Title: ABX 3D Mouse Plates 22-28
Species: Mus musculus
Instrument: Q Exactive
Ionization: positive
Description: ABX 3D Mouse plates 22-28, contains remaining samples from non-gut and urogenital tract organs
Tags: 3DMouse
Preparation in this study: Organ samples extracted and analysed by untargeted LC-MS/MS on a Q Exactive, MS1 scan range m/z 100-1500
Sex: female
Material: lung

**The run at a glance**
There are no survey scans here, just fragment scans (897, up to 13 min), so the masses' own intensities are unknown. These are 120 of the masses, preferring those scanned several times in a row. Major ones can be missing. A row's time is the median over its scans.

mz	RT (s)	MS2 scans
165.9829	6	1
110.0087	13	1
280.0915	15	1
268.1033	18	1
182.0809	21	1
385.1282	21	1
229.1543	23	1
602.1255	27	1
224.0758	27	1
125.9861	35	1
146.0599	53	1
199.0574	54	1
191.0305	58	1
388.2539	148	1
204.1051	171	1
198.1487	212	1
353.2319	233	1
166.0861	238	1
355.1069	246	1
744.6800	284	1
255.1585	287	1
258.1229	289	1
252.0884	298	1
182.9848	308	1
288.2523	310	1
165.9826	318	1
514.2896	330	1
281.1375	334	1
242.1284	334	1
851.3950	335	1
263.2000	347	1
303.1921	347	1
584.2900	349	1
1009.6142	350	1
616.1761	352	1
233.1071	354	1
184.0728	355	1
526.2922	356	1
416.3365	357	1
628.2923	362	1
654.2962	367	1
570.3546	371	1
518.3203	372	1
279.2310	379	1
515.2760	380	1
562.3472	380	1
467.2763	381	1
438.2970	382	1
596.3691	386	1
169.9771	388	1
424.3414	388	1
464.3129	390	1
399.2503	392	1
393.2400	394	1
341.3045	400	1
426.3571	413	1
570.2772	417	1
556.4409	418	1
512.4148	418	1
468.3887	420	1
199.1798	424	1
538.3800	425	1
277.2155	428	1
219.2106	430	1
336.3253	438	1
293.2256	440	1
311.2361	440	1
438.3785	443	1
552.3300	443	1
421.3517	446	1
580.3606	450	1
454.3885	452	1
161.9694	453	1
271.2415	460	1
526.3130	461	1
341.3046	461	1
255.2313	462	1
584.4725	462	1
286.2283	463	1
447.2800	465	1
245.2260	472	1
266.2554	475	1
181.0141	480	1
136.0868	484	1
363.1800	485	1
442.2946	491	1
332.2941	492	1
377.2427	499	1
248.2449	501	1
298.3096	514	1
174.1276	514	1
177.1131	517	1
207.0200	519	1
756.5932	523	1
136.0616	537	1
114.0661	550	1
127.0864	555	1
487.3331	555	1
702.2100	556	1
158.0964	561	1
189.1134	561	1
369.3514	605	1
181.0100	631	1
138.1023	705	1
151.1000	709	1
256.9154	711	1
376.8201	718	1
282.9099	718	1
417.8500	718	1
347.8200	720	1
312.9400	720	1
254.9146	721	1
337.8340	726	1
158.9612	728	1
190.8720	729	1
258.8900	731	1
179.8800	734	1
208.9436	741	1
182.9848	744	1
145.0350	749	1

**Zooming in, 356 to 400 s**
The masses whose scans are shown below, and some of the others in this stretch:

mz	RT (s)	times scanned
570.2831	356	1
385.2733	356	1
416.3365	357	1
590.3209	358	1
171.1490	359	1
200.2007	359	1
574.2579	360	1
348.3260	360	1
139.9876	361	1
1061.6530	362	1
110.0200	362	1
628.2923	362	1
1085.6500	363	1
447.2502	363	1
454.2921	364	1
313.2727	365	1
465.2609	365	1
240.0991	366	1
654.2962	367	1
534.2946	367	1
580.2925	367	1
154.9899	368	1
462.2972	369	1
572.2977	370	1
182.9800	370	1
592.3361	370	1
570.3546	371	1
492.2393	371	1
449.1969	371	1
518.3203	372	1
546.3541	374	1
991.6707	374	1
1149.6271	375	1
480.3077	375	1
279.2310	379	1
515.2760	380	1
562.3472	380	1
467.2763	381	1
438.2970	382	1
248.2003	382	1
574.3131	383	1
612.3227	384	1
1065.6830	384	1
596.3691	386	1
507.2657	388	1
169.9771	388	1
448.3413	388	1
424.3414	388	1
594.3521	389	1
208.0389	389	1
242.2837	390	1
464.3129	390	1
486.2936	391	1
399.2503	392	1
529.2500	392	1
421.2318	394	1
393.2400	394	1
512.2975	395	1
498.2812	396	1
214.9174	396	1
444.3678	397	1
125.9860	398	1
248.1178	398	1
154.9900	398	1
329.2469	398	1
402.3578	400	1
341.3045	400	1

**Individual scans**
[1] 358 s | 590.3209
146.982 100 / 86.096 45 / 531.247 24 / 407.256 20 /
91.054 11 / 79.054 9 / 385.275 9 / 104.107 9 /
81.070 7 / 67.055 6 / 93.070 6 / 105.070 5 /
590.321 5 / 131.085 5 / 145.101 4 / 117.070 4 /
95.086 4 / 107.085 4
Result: Tentatively the lipid LPC 22:6 (C30H50NO7P, [M+Na]+).
Peak formulas, by exact mass: 590.321: C30H50NNaO7P+ precursor; 531.247: C27H41NaO7P+ (loss of C3H9N); 146.982: C2H5NaO4P+; 145.101: C11H13+; 131.085: C10H11+; 117.070: C9H9+; 105.070: C8H9+; 104.107: C5H14NO+; 95.086: C7H11+; 93.070: C7H9+; 91.054: C7H7+; 86.096: C5H12N+; 81.070: C6H9+; 79.054: C6H7+; 67.055: C5H7+

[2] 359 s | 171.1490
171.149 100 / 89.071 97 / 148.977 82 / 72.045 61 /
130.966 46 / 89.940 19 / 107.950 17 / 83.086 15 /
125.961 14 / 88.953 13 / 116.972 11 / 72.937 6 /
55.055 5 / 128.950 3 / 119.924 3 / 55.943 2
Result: Tentatively 3-Cyclohexyl-1,1-dimethylurea, CN(C)C(=O)NC1CCCCC1 (C9H18N2O, [M+H]+).

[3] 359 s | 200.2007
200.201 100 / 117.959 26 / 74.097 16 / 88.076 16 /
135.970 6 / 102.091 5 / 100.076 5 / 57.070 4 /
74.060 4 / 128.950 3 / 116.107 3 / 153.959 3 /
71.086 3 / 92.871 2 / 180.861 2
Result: Likely formula C12H25NO ([M+H]+, ion C12H26NO+).
Peak formulas, by exact mass: 200.201: C12H26NO+ precursor; 116.107: C6H14NO+ (loss of C6H12); 102.091: C5H12NO+ (loss of C7H14); 100.076: C5H10NO+; 88.076: C4H10NO+; 74.097: C4H12N+; 74.060: C3H8NO+; 71.086: C5H11+; 57.070: C4H9+
Chance of each structure for C12H25NO [M+H]+: N,N-diethyloctanamide, CCCCCCCC(=O)N(CC)CC (9%); Dodecanamide, CCCCCCCCCCCC(N)=O (7%); something else (84%)

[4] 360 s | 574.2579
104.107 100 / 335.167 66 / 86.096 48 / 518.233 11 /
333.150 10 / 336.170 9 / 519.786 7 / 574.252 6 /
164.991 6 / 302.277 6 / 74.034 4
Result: By mass alone: 104.107 C5H14NO+, 86.096 C5H12N+. Commonly read as 104.107 (choline), 86.096 (leucine or isoleucine immonium), though other structures fit.

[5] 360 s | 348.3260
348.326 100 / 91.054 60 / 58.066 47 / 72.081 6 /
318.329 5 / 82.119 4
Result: The ion is C23H42NO+.
Peak formulas, by exact mass: 348.326: C23H42NO+ precursor; 91.054: C7H7+; 72.081: C4H10N+; 58.066: C3H8N+

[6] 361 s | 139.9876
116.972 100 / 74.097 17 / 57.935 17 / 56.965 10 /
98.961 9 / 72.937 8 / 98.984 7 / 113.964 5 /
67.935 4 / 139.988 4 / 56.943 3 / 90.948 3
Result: Likely inorganic or metal-containing ion.

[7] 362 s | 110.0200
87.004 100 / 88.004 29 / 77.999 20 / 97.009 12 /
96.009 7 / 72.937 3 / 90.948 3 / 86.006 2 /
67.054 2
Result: Likely inorganic or metal-containing ion. This scan alone may not settle the call.

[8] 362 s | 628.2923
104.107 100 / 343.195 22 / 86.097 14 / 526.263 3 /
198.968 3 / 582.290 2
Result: By mass alone: 104.107 C5H14NO+, 86.097 C5H12N+. Commonly read as 104.107 (choline), though other structures fit.

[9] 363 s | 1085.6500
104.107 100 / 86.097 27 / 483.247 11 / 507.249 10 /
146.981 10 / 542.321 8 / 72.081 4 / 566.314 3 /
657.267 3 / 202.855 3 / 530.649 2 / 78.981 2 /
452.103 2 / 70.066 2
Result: Best ion formula, uncertain: C54H100N2NaO14P2+.
Peak formulas, by exact mass: 146.981: C2H5NaO4P+; 104.107: C5H14NO+; 86.097: C5H12N+; 72.081: C4H10N+

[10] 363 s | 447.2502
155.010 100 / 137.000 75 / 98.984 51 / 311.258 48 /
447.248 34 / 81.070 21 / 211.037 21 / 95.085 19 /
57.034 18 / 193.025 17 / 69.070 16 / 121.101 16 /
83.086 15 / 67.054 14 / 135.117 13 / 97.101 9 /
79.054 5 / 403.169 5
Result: Best ion formula, uncertain: C22H40O7P+. This scan alone may not settle the call.
Peak formulas, by exact mass: 447.248: C22H40O7P+ precursor; 311.258: C19H35O3+; 211.037: C6H12O6P+; 193.025: C6H10O5P+; 155.010: C3H8O5P+; 137.000: C3H6O4P+; 135.117: C10H15+; 121.101: C9H13+; 98.984: H4O4P+; 97.101: C7H13+; 95.085: C7H11+; 83.086: C6H11+; 81.070: C6H9+; 79.054: C6H7+; 69.070: C5H9+; 67.054: C5H7+; 57.034: C3H5O+

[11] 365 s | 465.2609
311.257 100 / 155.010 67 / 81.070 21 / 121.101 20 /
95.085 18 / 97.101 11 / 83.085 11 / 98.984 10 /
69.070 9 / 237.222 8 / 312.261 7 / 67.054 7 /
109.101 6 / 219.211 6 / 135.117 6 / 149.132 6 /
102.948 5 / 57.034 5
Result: Tentatively the lipid LPG 16:1 (C22H43O9P, [M+H-H2O]+).
Peak formulas, by exact mass: 311.257: C19H35O3+; 219.211: C16H27+; 155.010: C3H8O5P+; 149.132: C11H17+; 135.117: C10H15+; 121.101: C9H13+; 109.101: C8H13+; 98.984: H4O4P+; 97.101: C7H13+; 95.085: C7H11+; 83.085: C6H11+; 81.070: C6H9+; 69.070: C5H9+; 67.054: C5H7+; 57.034: C3H5O+

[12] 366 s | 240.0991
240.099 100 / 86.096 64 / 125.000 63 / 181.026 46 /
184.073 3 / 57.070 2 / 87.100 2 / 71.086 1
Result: Tentatively C[N+](C)(C)CCOP(=O)(O)OCCC=O or a related isomer (C8H19NO5P, [M]+). Likely class: Organic phosphoric acids and derivatives.
Peak formulas, by exact mass: 240.099: C8H19NO5P+ precursor; 184.073: C5H15NO4P+ (loss of C3H4O); 181.026: C5H10O5P+ (loss of C3H9N); 125.000: C2H6O4P+; 86.096: C5H12N+

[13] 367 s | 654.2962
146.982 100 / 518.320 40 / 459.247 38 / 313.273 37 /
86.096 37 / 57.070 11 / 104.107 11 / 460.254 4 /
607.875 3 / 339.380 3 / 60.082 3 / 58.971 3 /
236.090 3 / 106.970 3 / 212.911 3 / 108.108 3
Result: By mass alone: 104.107 C5H14NO+, 86.096 C5H12N+, 57.070 C4H9+. Commonly read as 86.096 (leucine or isoleucine immonium), though other structures fit.

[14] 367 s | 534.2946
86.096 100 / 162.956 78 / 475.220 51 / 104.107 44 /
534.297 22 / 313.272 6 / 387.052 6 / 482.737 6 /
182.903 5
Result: Likely formula C24H50NO7P ([M+K]+, ion C24H50KNO7P+).
Peak formulas, by exact mass: 534.297: C24H50KNO7P+ precursor; 475.220: C21H41KO7P+ (loss of C3H9N); 162.956: C2H5KO4P+; 104.107: C5H14NO+; 86.096: C5H12N+

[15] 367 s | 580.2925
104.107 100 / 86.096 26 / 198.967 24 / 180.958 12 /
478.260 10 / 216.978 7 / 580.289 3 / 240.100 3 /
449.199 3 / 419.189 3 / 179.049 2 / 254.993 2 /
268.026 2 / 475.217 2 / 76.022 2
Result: By mass alone: 104.107 C5H14NO+, 86.096 C5H12N+. Commonly read as 104.107 (choline), 86.096 (leucine or isoleucine immonium), though other structures fit.

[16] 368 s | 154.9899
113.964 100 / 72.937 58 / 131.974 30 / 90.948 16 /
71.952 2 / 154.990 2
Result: Likely inorganic or metal-containing ion.

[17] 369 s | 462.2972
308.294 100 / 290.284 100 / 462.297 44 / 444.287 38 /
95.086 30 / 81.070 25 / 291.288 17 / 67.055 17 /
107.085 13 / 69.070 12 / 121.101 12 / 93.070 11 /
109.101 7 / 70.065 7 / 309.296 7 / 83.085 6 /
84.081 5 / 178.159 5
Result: Probably LPE O-18:3, C23H44NO6P, as [M+H]+.
Peak formulas, by exact mass: 462.297: C23H45NO6P+ precursor; 444.287: C23H43NO5P+ (loss of H2O); 308.294: C20H38NO+; 290.284: C20H36N+; 178.159: C12H20N+; 121.101: C9H13+; 109.101: C8H13+; 107.085: C8H11+; 95.086: C7H11+; 93.070: C7H9+; 84.081: C5H10N+; 83.085: C6H11+; 81.070: C6H9+; 70.065: C4H8N+; 69.070: C5H9+; 67.055: C5H7+

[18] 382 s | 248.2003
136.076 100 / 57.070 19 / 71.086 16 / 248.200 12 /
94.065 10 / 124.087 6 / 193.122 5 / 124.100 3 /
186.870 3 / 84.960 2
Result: Likely formula C16H25NO ([M+H]+, ion C16H26NO+).
Peak formulas, by exact mass: 248.200: C16H26NO+ precursor; 136.076: C8H10NO+; 94.065: C6H8N+; 71.086: C5H11+; 57.070: C4H9+
Chance of each structure for C16H25NO [M+H]+: N-(4-octylphenyl)acetamide, CCCCCCCCc1ccc(NC(C)=O)cc1 (30%); 1-[4-(octylamino)phenyl]ethanone, CCCCCCCCNc1ccc(C(C)=O)cc1 (8%); 1-(5-Methyl-3-pyridinyl)-1-decanone, CCCCCCCCCC(=O)c1cncc(C)c1 (4%); something else (58%)

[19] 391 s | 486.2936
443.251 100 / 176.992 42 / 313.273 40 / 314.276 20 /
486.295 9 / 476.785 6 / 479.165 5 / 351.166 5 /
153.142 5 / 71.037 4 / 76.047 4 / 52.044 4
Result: The ion is C23H46NNaO6P+.

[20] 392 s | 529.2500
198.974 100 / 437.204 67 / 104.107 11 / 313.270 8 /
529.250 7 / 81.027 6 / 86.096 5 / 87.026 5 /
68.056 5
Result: By mass alone: 104.107 C5H14NO+, 86.096 C5H12N+.

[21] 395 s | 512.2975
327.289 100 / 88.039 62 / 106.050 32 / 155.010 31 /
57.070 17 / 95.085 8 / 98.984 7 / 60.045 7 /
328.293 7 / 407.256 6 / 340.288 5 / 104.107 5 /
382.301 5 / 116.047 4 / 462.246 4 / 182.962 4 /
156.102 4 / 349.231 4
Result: Tentatively the lipid LPS 17:0 (C23H46NO9P, [M+H]+).
Peak formulas, by exact mass: 407.256: C20H40O6P+; 327.289: C20H39O3+; 156.102: C8H14NO2+; 155.010: C3H8O5P+; 106.050: C3H8NO3+; 104.107: C5H14NO+; 98.984: H4O4P+; 95.085: C7H11+; 88.039: C3H6NO2+; 60.045: C2H6NO+; 57.070: C4H9+

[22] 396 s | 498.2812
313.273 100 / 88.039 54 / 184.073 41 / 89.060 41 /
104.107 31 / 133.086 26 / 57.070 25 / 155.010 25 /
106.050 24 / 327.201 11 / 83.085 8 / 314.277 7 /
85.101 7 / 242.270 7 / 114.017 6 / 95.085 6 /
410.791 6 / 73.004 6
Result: Tentatively the lipid LPS 16:0 (C22H44NO9P, [M+H]+).
Peak formulas, by exact mass: 313.273: C19H37O3+; 184.073: C5H15NO4P+; 155.010: C3H8O5P+; 133.086: C6H13O3+; 106.050: C3H8NO3+; 104.107: C5H14NO+; 95.085: C7H11+; 89.060: C4H9O2+; 88.039: C3H6NO2+; 85.101: C6H13+; 83.085: C6H11+; 57.070: C4H9+

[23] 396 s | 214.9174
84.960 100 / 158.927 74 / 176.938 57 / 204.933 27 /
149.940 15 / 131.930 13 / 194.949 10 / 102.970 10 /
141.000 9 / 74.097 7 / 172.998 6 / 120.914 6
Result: Likely inorganic or metal-containing ion.

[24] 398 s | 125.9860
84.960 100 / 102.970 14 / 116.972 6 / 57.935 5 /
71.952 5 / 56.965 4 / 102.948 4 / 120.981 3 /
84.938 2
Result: Likely inorganic or metal-containing ion.

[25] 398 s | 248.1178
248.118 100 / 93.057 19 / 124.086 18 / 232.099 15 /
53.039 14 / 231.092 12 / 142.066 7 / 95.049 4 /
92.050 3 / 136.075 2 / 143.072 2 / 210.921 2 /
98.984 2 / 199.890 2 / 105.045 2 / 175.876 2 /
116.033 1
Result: Tentatively Yellow AB, Nc1ccc2ccccc2c1N=Nc1ccccc1 (C16H13N3, [M+H]+).
Peak formulas, by exact mass: 248.118: C16H14N3+ precursor; 232.099: C16H12N2+•; 231.092: C16H11N2+ (loss of NH3); 143.072: C10H9N+•; 142.066: C10H8N+; 105.045: C6H5N2+; 93.057: C6H7N+•; 92.050: C6H6N+; 53.039: C4H5+
Chance of each structure for C16H13N3 [M+H]+: Yellow AB, Nc1ccc2ccccc2c1N=Nc1ccccc1 (51%); 4-phenyldiazenylnaphthalen-1-amine, Nc1ccc(N=Nc2ccccc2)c2ccccc12 (23%); 2-phenyldiazenylnaphthalen-1-amine, Nc1c(N=Nc2ccccc2)ccc2ccccc12 (4%); something else (22%)

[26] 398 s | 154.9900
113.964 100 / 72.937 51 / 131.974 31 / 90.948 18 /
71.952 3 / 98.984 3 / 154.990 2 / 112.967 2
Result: Likely inorganic or metal-containing ion.

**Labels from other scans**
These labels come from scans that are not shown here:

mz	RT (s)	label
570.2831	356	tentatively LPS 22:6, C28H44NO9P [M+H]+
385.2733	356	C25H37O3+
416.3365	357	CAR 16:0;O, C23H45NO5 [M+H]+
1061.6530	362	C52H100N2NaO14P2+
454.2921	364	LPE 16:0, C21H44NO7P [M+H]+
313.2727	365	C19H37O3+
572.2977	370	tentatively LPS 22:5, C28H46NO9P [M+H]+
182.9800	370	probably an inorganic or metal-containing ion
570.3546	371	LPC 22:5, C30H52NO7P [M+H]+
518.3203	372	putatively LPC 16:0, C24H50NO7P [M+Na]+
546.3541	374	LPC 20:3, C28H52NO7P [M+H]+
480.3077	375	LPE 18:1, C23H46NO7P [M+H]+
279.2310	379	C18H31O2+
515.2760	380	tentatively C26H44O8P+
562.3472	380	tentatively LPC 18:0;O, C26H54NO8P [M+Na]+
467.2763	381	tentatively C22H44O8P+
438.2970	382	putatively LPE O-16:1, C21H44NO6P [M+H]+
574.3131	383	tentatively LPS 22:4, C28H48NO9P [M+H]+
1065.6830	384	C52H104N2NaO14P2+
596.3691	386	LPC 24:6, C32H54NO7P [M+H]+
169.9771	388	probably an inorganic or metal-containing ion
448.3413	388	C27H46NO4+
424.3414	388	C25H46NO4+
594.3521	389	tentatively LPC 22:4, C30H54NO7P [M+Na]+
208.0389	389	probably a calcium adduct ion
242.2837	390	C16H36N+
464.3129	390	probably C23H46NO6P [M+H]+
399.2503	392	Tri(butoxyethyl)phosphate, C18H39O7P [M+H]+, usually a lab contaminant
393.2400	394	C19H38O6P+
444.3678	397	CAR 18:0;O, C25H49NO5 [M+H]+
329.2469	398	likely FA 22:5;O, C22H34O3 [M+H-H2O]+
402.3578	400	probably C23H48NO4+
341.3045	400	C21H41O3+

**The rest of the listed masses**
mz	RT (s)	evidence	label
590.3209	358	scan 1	tentatively LPC 22:6, C30H50NO7P [M+Na]+
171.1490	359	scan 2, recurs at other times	tentatively 3-Cyclohexyl-1,1-dimethylurea, C9H18N2O [M+H]+ (perhaps background, or a peak's tail)
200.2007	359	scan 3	probably C12H25NO [M+H]+
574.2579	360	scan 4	unknown
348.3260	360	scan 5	C23H42NO+
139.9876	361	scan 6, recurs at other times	probably an inorganic or metal-containing ion (perhaps background, or a peak's tail)
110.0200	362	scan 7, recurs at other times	probably an inorganic or metal-containing ion (perhaps background, or a peak's tail)
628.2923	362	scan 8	unknown
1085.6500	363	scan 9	tentatively C54H100N2NaO14P2+
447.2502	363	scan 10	tentatively C22H40O7P+
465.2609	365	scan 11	tentatively LPG 16:1, C22H43O9P [M+H-H2O]+
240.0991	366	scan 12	tentatively C[N+](C)(C)CCOP(=O)(O)OCCC=O or an isomer, C8H19NO5P [M]+
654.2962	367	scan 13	unknown
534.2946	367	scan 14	probably C24H50NO7P [M+K]+
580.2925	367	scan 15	unknown
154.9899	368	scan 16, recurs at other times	probably an inorganic or metal-containing ion (perhaps background, or a peak's tail)
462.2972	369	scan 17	likely LPE O-18:3, C23H44NO6P [M+H]+
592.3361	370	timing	probably [M+Na]+ of the molecule that gives 570.3546 (LPC 22:5)
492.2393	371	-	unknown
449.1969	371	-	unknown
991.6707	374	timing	probably [2M+H]+ of the molecule that gives 518.3203 (putatively LPC 16:0)
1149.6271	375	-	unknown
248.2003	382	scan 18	probably C16H25NO [M+H]+
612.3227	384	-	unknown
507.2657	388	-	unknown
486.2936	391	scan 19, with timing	probably [M+Na]+ of the molecule that gives 464.3129 (C23H46NO6P)
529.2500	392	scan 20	unknown
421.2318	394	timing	probably [M+Na]+ of the molecule that gives 399.2503 (Tri(butoxyethyl)phosphate), usually a lab contaminant
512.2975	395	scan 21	tentatively LPS 17:0, C23H46NO9P [M+H]+
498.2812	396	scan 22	tentatively LPS 16:0, C22H44NO9P [M+H]+
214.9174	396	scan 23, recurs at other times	probably an inorganic or metal-containing ion (perhaps background, or a peak's tail)
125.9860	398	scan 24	probably an inorganic or metal-containing ion
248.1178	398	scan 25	tentatively Yellow AB, C16H13N3 [M+H]+, usually a lab contaminant
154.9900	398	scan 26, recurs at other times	probably an inorganic or metal-containing ion (perhaps background, or a peak's tail)

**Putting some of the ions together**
- At 371 s, 2 masses probably come from one molecule, LPC 22:5 (C30H52NO7P): 570.3546 [M+H]+ and 592.3361 [M+Na]+.
- At 372 s, 2 masses probably come from one molecule, putatively LPC 16:0 (C24H50NO7P): 518.3203 [M+Na]+ and 991.6707 [2M+H]+.
- At 390 s, 2 masses probably come from one molecule, C23H46NO6P: 464.3129 [M+H]+ and 486.2936 [M+Na]+.
- At 392 s, 2 masses probably come from one molecule, Tri(butoxyethyl)phosphate (C18H39O7P), usually a lab contaminant: 399.2503 [M+H]+ and 421.2318 [M+Na]+.